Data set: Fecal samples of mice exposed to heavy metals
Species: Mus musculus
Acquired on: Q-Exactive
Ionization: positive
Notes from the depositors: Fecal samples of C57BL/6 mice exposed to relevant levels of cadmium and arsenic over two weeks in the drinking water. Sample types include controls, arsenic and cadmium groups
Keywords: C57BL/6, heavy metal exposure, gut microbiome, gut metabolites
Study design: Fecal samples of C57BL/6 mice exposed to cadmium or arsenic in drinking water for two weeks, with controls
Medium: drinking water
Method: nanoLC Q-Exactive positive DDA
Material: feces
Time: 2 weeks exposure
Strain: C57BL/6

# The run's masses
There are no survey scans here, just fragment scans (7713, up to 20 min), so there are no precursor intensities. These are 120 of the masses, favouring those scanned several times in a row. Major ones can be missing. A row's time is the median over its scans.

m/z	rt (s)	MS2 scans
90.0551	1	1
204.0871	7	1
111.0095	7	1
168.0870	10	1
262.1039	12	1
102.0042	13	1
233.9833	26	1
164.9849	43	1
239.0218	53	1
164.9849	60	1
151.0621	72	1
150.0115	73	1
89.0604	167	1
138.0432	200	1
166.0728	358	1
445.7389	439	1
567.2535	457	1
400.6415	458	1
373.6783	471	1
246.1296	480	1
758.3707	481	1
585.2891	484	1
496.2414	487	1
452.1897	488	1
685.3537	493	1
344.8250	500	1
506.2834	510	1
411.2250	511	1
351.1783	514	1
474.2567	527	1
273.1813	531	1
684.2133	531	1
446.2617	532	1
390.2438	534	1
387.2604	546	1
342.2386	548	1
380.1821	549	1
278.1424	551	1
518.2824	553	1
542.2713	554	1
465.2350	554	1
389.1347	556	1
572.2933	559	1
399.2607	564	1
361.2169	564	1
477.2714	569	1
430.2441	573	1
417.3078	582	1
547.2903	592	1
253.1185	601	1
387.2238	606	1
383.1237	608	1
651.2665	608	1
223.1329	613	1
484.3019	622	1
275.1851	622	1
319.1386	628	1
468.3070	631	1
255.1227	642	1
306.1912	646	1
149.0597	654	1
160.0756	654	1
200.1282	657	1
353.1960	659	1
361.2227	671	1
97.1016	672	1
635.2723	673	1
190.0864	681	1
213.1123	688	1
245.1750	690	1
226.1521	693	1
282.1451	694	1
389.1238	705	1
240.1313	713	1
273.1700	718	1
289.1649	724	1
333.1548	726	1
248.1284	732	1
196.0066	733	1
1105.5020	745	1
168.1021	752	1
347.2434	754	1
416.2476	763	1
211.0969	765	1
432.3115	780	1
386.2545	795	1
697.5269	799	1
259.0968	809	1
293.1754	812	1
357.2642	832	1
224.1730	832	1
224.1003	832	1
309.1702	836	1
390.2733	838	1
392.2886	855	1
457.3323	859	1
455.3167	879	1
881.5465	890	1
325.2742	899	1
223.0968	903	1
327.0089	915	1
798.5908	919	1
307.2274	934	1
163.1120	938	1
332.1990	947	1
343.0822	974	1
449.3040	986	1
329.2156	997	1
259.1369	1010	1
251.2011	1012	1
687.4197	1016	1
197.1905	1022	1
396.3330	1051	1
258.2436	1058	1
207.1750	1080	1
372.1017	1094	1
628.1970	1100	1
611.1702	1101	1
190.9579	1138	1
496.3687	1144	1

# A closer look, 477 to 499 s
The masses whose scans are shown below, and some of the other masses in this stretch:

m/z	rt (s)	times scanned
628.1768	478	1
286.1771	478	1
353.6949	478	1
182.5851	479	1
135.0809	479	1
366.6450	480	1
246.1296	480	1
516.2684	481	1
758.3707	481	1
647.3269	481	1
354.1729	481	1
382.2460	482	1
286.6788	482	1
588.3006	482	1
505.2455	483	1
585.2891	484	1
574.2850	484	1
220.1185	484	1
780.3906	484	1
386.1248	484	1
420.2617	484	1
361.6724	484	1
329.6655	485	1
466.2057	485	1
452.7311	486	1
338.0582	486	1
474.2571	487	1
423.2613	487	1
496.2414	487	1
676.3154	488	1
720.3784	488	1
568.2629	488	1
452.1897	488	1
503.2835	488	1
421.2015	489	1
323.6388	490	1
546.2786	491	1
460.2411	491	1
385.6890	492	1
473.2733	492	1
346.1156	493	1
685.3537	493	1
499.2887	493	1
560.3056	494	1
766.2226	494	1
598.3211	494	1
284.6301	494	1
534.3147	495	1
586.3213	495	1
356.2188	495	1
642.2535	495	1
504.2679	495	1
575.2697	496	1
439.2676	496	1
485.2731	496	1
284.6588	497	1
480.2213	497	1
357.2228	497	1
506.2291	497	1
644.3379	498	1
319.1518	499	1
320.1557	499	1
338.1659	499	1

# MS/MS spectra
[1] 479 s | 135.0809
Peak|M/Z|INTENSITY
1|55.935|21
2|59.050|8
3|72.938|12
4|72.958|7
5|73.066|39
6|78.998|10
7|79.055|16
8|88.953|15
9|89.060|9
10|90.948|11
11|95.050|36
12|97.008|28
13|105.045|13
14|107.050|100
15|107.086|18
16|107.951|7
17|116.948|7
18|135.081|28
Composition C9H11O+; not identified further.

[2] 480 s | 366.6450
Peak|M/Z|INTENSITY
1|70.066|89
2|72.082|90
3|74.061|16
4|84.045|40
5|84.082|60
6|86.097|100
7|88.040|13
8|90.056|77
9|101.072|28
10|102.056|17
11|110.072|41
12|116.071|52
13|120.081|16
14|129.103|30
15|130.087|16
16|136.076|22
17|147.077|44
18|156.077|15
Small ions: 90.056 C3H8NO2+, 86.097 C5H12N+, 84.082 C5H10N+, 72.082 C4H10N+, 70.066 C4H8N+.

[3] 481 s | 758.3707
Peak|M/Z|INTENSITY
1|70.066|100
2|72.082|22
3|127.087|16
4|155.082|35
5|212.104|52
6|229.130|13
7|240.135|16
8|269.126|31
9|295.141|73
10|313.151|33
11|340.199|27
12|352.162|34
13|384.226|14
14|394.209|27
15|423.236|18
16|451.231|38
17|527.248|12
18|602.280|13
Small ions: 72.082 C4H10N+, 70.066 C4H8N+.

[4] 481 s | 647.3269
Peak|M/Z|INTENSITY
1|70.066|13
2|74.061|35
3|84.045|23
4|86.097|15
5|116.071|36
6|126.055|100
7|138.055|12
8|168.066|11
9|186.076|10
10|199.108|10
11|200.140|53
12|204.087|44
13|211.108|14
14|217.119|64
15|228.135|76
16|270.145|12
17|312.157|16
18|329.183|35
Composition C27H47N6O12+; not identified further. Likely class: Carboxylic acids and derivatives.

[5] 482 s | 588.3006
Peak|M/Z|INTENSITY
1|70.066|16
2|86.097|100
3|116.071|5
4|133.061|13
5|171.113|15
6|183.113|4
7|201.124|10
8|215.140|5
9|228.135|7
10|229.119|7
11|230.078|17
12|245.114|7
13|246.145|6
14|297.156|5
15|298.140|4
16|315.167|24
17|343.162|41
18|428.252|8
C24H42N7O10+; most likely C24H41N7O10 as [M+H]+. No structure assigned.

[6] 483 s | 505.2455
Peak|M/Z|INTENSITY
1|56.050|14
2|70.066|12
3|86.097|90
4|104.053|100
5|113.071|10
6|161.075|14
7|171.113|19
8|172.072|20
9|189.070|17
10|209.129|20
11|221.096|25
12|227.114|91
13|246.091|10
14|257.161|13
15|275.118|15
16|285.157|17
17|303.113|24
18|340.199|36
C20H37N6O7S+; most likely C20H36N6O7S as [M+H]+. No structure assigned. Likely class: Polypeptides.

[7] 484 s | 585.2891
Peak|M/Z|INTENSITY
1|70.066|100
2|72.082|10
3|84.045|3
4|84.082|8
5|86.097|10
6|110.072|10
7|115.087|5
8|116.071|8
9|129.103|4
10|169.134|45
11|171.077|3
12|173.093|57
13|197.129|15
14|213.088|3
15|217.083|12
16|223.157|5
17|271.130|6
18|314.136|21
Composition C25H41N6O10+; not identified further.

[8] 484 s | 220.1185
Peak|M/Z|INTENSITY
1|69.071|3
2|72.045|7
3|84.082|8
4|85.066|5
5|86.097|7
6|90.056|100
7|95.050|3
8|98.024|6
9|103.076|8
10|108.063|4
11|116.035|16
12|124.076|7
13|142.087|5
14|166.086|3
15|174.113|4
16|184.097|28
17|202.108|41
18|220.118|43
[M+H]+ of pantothenic acid (C9H17NO5); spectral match. CC(C)(CO)C(O)C(=O)NCCC(=O)O. Class: Organic oxygen compounds > Organooxygen compounds.

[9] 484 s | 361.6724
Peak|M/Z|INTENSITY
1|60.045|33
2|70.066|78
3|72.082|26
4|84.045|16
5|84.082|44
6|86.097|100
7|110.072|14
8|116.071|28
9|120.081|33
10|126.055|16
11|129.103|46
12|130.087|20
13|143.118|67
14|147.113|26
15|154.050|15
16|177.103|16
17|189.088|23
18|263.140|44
Small ions: 120.081 C8H10N+, 86.097 C5H12N+, 84.082 C5H10N+, 70.066 C4H8N+, 60.045 C2H6NO+.

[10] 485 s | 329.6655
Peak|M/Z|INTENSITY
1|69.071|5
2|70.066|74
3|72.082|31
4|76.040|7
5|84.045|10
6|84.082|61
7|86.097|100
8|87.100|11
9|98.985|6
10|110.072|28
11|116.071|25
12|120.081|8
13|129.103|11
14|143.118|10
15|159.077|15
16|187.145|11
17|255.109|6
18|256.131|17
Small ions: 110.072 C5H8N3+, 86.097 C5H12N+, 84.082 C5H10N+, 72.082 C4H10N+, 70.066 C4H8N+.

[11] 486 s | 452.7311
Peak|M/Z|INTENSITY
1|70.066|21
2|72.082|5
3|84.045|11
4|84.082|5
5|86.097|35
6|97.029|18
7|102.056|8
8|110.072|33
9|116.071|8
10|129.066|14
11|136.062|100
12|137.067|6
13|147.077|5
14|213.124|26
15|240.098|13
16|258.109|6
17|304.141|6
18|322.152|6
Small ions: 129.066 C5H9N2O2+, 110.072 C5H8N3+, 97.029 C5H5O2+, 86.097 C5H12N+, 70.066 C4H8N+.

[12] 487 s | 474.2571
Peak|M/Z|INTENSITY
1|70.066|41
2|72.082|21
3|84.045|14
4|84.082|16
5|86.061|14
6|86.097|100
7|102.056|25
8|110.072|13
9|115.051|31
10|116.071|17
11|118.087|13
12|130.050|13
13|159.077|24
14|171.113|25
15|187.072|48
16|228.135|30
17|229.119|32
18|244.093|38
C20H36N5O8+; most likely C20H35N5O8 as [M+H]+. No structure assigned. Likely class: Polypeptides.

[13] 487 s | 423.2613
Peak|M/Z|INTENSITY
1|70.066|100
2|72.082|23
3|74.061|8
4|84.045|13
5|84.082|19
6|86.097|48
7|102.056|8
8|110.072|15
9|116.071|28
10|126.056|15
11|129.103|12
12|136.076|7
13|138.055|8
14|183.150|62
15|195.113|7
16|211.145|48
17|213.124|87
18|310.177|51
C21H35N4O5+; most likely C21H34N4O5 as [M+H]+. No structure assigned. Likely class: Polypeptides.
Structure candidates for C21H34N4O5 [M+H]+, most likely first:
- CC(C)CC(N)C(=O)N1CCCC1C(=O)N1CCCC1C(=O)N1CCCC1C(=O)O (in silico) (12%)
- CCC(C)C(N)C(=O)N1CCCC1C(=O)N1CCCC1C(=O)N1CCCC1C(=O)O (in silico) (9%)
- none of these (79%)

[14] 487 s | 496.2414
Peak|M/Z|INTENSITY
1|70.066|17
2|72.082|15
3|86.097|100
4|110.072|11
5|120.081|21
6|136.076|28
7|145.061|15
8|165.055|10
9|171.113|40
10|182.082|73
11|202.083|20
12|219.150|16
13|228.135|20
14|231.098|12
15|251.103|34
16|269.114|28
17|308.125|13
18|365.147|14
C22H34N5O8+; most likely C22H33N5O8 as [M+H]+. No structure assigned. Likely class: Polypeptides.
Structure candidates for C22H33N5O8 [M+H]+, most likely first:
- CCC(C)C(N)C(=O)NCC(=O)NCC(=O)NC(CO)C(=O)NC(Cc1ccc(O)cc1)C(=O)O (in silico) (11%)
- none of these (89%)

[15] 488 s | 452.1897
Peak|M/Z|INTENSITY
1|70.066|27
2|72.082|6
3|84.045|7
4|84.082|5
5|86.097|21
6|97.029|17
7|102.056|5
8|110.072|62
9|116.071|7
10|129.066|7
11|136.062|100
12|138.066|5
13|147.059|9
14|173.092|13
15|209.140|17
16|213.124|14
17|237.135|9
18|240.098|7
Small ions: 173.092 C7H13N2O3+, 110.072 C5H8N3+, 97.029 C5H5O2+, 86.097 C5H12N+, 70.066 C4H8N+.

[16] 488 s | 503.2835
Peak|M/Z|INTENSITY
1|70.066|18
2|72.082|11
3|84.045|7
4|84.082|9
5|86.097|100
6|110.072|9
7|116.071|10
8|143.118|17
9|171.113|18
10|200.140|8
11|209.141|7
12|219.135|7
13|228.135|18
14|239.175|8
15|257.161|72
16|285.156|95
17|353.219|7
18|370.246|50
C21H39N6O8+; most likely C21H38N6O8 as [M+H]+. No structure assigned. Likely class: Polypeptides.

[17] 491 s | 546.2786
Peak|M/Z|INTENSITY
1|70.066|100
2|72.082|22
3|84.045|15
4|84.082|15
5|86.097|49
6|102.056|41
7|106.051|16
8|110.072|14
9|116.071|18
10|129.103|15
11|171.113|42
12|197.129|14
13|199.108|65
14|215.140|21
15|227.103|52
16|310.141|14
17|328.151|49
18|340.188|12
Best ion formula, uncertain: C23H40N5O10+. The call may need more than this one scan.

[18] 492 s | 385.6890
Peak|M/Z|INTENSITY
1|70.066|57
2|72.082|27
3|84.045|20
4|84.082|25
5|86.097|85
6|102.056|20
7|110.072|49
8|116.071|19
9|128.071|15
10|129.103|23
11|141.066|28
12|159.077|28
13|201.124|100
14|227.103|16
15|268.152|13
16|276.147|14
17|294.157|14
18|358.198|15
Small ions: 159.077 C6H11N2O3+, 141.066 C6H9N2O2+, 110.072 C5H8N3+, 86.097 C5H12N+, 70.066 C4H8N+.

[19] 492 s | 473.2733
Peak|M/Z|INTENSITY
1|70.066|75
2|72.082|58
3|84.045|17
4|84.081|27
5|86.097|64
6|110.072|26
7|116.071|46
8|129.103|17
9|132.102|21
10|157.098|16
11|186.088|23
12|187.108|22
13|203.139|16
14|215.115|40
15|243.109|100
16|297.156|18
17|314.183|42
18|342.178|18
C20H37N6O7+; most likely C20H36N6O7 as [M+H]+. No structure assigned.

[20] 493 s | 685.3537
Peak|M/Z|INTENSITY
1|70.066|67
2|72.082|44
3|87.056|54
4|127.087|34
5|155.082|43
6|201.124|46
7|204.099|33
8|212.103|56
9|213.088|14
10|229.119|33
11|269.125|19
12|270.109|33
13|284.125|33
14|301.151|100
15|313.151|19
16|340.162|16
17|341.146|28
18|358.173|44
C29H49N8O11+; most likely C29H48N8O11 as [M+H]+. No structure assigned. Likely class: Carboxylic acids and derivatives.

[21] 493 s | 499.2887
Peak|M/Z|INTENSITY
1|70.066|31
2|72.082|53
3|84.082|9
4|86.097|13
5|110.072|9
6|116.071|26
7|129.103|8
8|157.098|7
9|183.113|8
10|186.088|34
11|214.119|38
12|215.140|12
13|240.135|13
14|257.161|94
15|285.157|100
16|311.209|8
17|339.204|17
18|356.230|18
C22H39N6O7+; most likely C22H38N6O7 as [M+H]+. No structure assigned.

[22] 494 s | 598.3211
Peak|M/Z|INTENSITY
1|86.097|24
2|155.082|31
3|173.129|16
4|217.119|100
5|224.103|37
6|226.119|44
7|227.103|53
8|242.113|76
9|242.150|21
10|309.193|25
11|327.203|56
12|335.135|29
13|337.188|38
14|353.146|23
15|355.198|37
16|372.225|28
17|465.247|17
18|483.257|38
C26H44N7O9+; most likely C26H43N7O9 as [M+H]+. No structure assigned. Likely class: Polypeptides.

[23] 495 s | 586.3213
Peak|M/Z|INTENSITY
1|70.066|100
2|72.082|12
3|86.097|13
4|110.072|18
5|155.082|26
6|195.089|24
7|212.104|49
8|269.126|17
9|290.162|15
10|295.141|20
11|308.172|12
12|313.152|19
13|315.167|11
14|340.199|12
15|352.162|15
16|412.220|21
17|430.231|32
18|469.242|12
C25H44N7O9+; most likely C25H43N7O9 as [M+H]+. No structure assigned. Likely class: Polypeptides.

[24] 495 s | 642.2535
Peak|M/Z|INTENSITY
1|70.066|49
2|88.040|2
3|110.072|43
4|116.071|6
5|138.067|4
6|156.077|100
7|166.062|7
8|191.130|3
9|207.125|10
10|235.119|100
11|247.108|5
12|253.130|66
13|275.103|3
Composition C29H36N7O10+; not identified further. Likely class: Polypeptides.

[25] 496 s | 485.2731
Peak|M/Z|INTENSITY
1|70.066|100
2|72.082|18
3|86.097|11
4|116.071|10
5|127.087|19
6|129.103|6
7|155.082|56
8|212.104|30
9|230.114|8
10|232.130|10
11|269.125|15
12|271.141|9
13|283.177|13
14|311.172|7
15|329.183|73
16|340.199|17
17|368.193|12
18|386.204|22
Small ions: 116.071 C5H10NO2+, 86.097 C5H12N+, 72.082 C4H10N+, 70.066 C4H8N+.

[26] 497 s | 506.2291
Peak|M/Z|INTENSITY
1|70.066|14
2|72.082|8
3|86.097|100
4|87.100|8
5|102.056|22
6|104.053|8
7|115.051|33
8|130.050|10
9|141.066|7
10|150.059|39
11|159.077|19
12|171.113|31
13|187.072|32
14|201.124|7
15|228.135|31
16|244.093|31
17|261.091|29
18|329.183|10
C20H36N5O8S+; most likely C20H35N5O8S as [M+H]+. No structure assigned. Likely class: Polypeptides.

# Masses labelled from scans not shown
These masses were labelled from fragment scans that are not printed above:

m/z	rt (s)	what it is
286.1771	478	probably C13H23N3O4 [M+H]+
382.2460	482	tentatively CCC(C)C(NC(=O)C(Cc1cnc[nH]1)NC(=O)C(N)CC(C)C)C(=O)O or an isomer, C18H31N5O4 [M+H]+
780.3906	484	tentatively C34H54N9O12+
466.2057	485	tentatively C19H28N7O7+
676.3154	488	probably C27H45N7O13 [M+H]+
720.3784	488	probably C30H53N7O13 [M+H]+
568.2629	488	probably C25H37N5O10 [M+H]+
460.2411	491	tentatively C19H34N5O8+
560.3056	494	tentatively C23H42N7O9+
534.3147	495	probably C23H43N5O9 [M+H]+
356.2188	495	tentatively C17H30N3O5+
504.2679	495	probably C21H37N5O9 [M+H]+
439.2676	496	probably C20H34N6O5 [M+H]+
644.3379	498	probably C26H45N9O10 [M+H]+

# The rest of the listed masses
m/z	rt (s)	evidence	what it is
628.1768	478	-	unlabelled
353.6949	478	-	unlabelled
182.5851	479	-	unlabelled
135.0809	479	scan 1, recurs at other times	C9H11O+ (perhaps background, or a peak's tail)
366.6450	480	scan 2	unlabelled
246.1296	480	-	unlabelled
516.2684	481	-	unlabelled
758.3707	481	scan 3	unlabelled
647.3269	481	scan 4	C27H47N6O12+
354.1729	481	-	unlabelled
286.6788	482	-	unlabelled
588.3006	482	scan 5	probably C24H41N7O10 [M+H]+
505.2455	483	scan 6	probably C20H36N6O7S [M+H]+
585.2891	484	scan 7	C25H41N6O10+
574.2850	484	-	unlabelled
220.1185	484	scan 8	putatively pantothenic acid, C9H17NO5 [M+H]+
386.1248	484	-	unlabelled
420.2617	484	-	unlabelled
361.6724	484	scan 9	unlabelled
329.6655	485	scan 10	unlabelled
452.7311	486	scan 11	unlabelled
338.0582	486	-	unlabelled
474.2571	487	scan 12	probably C20H35N5O8 [M+H]+
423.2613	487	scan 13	probably C21H34N4O5 [M+H]+
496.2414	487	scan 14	probably C22H33N5O8 [M+H]+
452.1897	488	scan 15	unlabelled
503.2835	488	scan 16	probably C21H38N6O8 [M+H]+
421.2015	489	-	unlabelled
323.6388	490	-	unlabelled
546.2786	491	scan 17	tentatively C23H40N5O10+
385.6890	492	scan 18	unlabelled
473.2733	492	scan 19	probably C20H36N6O7 [M+H]+
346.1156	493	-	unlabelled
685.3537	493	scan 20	probably C29H48N8O11 [M+H]+
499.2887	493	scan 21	probably C22H38N6O7 [M+H]+
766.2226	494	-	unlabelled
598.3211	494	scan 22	probably C26H43N7O9 [M+H]+
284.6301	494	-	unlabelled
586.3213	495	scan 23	probably C25H43N7O9 [M+H]+
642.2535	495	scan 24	C29H36N7O10+
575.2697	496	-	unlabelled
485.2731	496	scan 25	unlabelled
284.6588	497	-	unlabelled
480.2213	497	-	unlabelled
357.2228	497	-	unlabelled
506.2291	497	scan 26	probably C20H35N5O8S [M+H]+
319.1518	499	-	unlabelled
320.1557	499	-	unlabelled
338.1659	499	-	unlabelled